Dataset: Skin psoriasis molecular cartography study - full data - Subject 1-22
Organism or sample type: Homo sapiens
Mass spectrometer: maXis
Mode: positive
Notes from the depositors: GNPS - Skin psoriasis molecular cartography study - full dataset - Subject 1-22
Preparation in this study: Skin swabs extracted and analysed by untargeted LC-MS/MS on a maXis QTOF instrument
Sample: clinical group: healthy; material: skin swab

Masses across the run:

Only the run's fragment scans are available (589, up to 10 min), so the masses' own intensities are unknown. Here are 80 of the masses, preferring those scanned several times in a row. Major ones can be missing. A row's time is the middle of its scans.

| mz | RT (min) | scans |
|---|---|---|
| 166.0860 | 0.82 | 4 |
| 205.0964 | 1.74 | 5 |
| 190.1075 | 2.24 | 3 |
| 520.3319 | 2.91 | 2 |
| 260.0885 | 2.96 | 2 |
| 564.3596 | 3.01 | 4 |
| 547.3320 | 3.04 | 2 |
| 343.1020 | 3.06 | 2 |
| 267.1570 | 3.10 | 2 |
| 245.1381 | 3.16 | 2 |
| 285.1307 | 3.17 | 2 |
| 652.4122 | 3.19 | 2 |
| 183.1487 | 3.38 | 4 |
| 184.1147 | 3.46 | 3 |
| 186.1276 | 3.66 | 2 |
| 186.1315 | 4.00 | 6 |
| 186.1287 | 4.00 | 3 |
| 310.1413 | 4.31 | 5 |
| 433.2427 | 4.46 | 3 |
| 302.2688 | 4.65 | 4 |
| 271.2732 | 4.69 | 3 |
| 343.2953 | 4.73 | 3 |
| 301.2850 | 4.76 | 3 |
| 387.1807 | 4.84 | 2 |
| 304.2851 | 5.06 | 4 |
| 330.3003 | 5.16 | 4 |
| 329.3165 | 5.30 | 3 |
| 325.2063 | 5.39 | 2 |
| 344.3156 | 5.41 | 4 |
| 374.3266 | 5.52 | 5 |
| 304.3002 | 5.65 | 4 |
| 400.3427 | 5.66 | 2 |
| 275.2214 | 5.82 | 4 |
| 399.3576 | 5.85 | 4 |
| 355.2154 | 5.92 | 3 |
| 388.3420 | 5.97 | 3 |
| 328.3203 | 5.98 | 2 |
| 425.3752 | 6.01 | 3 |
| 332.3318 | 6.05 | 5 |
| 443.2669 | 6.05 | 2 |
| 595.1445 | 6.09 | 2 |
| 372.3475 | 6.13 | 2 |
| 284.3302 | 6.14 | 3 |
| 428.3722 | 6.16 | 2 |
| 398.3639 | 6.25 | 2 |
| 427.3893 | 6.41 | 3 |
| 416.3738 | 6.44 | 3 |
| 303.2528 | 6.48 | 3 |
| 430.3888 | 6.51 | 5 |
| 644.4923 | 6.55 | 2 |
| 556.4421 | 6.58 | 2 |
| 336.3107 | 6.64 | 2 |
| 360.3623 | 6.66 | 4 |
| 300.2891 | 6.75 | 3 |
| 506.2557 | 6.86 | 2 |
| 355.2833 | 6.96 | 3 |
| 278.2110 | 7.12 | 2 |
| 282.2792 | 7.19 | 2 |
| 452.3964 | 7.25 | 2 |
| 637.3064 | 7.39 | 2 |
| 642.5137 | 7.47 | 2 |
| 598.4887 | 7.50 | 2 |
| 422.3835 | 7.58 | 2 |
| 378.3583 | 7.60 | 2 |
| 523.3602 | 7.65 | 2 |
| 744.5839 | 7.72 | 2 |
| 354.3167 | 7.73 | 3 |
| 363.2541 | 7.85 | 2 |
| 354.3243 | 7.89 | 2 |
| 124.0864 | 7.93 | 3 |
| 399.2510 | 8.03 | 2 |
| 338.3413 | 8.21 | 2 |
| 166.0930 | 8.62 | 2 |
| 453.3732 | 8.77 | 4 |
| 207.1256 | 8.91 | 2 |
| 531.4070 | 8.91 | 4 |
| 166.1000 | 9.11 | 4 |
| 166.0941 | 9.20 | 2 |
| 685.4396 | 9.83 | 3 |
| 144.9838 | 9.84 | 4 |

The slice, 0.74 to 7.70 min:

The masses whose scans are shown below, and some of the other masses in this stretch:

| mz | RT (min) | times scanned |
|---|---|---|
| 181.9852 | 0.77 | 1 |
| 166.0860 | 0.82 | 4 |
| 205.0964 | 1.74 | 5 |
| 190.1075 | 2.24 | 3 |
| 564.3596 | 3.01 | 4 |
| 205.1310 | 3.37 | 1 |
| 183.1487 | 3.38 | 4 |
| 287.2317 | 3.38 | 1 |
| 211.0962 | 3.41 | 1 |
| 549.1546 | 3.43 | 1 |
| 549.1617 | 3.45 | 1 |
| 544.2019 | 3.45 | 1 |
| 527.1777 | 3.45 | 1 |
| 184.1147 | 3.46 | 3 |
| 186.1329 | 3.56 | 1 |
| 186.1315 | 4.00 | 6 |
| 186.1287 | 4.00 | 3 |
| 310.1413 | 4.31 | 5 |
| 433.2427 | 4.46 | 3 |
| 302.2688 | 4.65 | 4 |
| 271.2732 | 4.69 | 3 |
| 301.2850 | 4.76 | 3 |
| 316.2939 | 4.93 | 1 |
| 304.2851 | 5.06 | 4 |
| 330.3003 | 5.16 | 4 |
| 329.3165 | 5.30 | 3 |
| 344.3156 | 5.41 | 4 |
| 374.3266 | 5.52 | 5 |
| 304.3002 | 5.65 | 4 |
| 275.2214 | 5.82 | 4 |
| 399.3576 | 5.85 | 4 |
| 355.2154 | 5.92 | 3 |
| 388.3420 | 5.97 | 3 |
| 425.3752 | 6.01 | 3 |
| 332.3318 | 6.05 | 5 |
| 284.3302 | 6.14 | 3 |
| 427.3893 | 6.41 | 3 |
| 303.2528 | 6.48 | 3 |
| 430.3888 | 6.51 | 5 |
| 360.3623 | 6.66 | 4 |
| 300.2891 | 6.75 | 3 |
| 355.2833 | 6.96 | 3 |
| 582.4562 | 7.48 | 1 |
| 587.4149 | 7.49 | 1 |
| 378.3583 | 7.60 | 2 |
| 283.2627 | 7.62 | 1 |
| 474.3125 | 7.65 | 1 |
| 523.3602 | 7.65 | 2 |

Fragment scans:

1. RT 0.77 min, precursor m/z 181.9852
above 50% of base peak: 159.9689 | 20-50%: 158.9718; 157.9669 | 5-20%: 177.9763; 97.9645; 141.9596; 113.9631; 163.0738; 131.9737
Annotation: Likely inorganic or metal-containing ion.

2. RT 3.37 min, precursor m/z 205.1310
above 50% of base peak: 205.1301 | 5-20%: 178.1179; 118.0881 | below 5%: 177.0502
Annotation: Composition C10H18N2NaO+; not identified further. This scan alone may not settle the call.

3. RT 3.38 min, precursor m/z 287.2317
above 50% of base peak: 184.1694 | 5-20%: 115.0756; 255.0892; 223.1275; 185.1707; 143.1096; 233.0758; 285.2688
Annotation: Ion C15H31N2O3+, likely [M+H]+ of C15H30N2O3; structure open. This scan alone may not settle the call.
Annotated peaks: 184.1694 C11H22NO+; 115.0756 C6H11O2+

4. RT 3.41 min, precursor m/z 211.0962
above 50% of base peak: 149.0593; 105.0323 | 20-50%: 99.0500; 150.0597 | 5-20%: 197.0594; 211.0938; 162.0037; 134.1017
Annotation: [M+H]+ of C11H14O4, probably 2-(2-Hydroxyethoxy)ethyl benzoate, O=C(OCCOCCO)c1ccccc1. Class: Benzene and substituted derivatives. This scan alone may not settle the call.
Annotated peaks: 211.0938 precursor; 149.0593 C9H9O2+ (*CCOC(=O)c1ccccc1); 105.0323 C7H5O+ benzoyl
Possible structures for C11H14O4 [M+H]+ (probability): 2-(2-Hydroxyethoxy)ethyl benzoate, O=C(OCCOCCO)c1ccccc1 (0.76); other (0.24)

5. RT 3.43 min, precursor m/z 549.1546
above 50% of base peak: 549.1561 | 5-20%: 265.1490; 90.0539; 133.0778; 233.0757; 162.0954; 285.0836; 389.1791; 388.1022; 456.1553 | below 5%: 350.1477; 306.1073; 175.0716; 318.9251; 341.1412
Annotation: Best ion formula, uncertain: C24H30NaO13+. This scan alone may not settle the call.

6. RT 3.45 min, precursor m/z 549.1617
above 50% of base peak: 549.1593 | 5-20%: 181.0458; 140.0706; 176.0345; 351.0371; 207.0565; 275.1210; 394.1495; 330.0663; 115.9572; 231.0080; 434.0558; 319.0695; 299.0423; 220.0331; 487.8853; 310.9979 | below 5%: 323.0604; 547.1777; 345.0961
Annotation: Best ion formula, uncertain: C24H30NaO13+. This scan alone may not settle the call.

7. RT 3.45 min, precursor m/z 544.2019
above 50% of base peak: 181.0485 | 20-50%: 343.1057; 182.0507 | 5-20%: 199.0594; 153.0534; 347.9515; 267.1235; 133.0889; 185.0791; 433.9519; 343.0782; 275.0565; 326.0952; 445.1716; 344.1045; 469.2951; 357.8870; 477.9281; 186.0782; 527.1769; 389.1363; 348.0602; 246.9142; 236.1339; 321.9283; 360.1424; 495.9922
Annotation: Ion C24H34NO13+, likely [M+NH4]+ of C24H30O13; structure open.
Annotated peaks: 527.1769 C24H31O13+; 445.1716 C20H29O11+; 360.1424 C19H22NO6+; 275.0565 C14H11O6+; 267.1235 C14H19O5+; 199.0594 C9H11O5+; 181.0485 C9H9O4+; 153.0534 C8H9O3+
Possible structures for C24H30O13 [M+NH4]+ (probability): COc1cc(C(=O)OCC2OC(Oc3cc(OC)c(OC)c(OC)c3)C(O)C(O)C2O)cc(OC)c1O (0.20); other (0.80)

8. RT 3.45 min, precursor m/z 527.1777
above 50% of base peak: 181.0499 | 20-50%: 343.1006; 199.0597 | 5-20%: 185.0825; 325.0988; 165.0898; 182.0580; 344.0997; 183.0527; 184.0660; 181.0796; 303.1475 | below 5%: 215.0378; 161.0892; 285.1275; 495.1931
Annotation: Elutes with scan 7, and the two masses fit one molecule, C24H30O13, as [M+NH4]+ there and [M+H]+ here. So this ion is probably C24H31O13+.
Annotated peaks: 343.1006 C15H19O9+; 285.1275 C21H17O+; 199.0597 C9H11O5+; 181.0499 C9H9O4+; 165.0898 C10H13O2+
Possible structures for C24H30O13 [M+H]+ (probability): COc1cc(C(=O)OCC2OC(Oc3cc(OC)c(OC)c(OC)c3)C(O)C(O)C2O)cc(OC)c1O (0.20); other (0.80)

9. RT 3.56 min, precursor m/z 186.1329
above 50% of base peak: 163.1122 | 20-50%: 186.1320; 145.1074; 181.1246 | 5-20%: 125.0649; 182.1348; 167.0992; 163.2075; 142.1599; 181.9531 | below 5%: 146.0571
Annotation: By mass alone: 145.1074 C5H13N4O+.

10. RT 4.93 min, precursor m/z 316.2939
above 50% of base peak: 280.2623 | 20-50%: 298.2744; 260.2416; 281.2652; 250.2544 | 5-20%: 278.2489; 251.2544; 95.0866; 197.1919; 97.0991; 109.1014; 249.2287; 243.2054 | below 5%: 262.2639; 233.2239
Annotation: By mass alone: 109.1014 C8H13+, 95.0866 C7H11+.

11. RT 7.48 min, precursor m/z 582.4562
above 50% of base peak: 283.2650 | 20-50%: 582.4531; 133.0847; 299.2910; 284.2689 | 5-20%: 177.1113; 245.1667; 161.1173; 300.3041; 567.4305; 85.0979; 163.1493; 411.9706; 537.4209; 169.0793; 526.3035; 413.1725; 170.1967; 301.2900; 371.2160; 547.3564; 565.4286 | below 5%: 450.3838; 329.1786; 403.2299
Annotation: Tentatively CCCCCCCCCCCCCCCC(=O)OCCOCCOCCOCCOCCOCCOCCO or a related isomer (C30H60O9, [M+NH4]+). Class: Fatty Acyls. This scan alone may not settle the call.
Annotated peaks: 582.4531 precursor; 565.4286 C30H61O9+; 329.1786 C13H29O9+; 301.2900 C22H37+; 283.2650 C18H35O2+; 177.1113 C8H17O4+; 161.1173 C8H17O3+; 133.0847 C6H13O3+

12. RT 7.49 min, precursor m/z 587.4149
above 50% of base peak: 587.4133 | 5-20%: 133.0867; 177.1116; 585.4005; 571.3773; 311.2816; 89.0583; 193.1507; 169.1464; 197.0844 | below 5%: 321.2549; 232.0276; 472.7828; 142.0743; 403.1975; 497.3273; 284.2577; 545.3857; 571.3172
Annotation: Appears at about the same time as scan 11, and the two masses fit one molecule, C30H60O9, as [M+NH4]+ there and [M+Na]+ here. The ion is then C30H60NaO9+.

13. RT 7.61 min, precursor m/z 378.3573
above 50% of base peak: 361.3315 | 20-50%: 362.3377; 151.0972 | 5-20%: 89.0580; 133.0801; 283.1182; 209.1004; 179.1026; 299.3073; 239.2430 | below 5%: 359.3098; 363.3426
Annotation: Ion C21H48NO4+, likely [M+NH4]+ of C21H44O4; structure open. This scan alone may not settle the call.
Annotated peaks: 361.3315 C21H45O4+; 151.0972 C6H15O4+

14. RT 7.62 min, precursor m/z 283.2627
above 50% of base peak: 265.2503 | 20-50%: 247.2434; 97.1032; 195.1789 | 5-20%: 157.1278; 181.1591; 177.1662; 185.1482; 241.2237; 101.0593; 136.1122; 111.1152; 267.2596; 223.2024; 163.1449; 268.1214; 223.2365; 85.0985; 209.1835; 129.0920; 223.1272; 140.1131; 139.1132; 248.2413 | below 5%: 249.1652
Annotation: Ion C18H35O2+, likely [M+H]+ of C18H34O2; structure open. Much of the strong signal is not assigned to this ion.

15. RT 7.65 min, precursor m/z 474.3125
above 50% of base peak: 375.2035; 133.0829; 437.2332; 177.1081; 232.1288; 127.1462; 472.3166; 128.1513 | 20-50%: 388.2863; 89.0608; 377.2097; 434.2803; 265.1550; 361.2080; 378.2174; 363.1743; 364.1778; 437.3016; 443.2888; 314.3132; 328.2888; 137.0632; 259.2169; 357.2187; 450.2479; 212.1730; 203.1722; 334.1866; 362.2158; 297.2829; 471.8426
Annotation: Best ion formula, uncertain: C28H45NO3P+. This ion alone may not settle the call. Much of the strong signal is not assigned to this ion.

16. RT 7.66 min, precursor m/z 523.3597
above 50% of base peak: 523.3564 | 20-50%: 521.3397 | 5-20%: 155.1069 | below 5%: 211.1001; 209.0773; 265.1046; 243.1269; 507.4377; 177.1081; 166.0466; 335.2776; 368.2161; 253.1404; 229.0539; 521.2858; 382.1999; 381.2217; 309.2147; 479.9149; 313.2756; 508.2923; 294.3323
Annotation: Composition C28H52NaO7+; not identified further. This scan alone may not settle the call.

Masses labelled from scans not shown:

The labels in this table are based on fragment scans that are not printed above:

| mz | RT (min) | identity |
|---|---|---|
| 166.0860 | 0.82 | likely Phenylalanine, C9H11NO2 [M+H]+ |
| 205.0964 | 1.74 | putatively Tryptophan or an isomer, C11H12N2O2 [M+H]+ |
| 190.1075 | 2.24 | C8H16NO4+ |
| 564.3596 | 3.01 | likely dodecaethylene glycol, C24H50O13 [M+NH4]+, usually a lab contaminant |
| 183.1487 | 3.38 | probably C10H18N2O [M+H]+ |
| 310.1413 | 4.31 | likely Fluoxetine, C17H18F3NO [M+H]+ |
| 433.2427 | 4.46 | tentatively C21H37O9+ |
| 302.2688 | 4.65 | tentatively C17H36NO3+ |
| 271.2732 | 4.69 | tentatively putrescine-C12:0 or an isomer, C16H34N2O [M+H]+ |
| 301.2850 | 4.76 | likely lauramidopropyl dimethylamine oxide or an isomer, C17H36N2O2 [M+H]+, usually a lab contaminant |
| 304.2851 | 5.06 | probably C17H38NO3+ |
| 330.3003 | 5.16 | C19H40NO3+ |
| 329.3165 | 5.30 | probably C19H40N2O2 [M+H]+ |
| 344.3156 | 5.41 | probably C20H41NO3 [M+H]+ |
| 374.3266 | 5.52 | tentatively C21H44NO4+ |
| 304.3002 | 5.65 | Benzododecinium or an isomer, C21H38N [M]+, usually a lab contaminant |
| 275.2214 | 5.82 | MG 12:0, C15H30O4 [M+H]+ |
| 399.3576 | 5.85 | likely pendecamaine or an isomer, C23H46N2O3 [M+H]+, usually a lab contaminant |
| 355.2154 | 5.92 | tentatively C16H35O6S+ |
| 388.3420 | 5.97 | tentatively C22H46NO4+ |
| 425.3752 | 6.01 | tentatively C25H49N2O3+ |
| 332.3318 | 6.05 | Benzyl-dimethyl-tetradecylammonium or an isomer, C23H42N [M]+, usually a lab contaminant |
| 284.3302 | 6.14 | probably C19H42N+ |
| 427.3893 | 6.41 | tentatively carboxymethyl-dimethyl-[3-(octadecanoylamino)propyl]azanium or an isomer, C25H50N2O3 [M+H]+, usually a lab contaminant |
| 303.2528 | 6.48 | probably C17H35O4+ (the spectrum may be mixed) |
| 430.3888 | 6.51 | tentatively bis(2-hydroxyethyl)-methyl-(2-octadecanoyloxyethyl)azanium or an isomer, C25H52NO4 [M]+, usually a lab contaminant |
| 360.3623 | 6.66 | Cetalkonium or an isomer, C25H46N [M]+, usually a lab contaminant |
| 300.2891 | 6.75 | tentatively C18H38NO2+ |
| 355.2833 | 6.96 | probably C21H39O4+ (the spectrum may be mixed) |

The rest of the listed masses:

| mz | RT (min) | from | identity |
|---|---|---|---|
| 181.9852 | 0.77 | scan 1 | probably an inorganic or metal-containing ion |
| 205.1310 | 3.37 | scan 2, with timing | probably [M+Na]+ of the molecule that gives 183.1487 (C10H18N2O) |
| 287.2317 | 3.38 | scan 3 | probably C15H30N2O3 [M+H]+ |
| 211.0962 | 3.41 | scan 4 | likely 2-(2-Hydroxyethoxy)ethyl benzoate, C11H14O4 [M+H]+, usually a lab contaminant |
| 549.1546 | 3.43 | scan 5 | tentatively C24H30NaO13+ |
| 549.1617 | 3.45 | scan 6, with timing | probably [M+Na]+ of the molecule that gives 527.1777 (C24H30O13) |
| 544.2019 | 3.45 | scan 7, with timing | probably [M+NH4]+ of the molecule that gives 527.1777 (C24H30O13) |
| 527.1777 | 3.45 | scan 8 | probably C24H30O13 [M+H]+ |
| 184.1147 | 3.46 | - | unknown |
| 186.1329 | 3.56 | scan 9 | unknown |
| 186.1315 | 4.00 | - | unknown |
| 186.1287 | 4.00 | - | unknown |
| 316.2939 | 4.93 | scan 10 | unknown |
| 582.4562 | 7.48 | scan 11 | tentatively CCCCCCCCCCCCCCCC(=O)OCCOCCOCCOCCOCCOCCOCCO or an isomer, C30H60O9 [M+NH4]+, usually a lab contaminant |
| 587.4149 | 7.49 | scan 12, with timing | probably [M+Na]+ of the molecule that gives 582.4562 (tentatively CCCCCCCCCCCCCCCC(=O)OCCOCCOCCOCCOCCOCCOCCO or an isomer), usually a lab contaminant |
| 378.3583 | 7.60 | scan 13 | probably C21H44O4 [M+NH4]+, in a PEG-type series, so probably a contaminant |
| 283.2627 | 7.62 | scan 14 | probably C18H34O2 [M+H]+ (the spectrum may be mixed) |
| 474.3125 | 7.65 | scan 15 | tentatively C28H45NO3P+ (the spectrum may be mixed) |
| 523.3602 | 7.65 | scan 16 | probably C28H52NaO7+ |

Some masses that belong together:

- At 3.38 min, 2 masses probably come from one molecule, C10H18N2O: 183.1487 [M+H]+ and 205.1310 [M+Na]+.
- At 3.45 min, 3 masses probably come from one molecule, C24H30O13: 527.1777 [M+H]+, 549.1617 [M+Na]+ and 544.2019 [M+NH4]+.
- At 7.48 min, 2 masses probably come from one molecule, tentatively CCCCCCCCCCCCCCCC(=O)OCCOCCOCCOCCOCCOCCOCCO or an isomer (C30H60O9), usually a lab contaminant: 582.4562 [M+NH4]+ and 587.4149 [M+Na]+.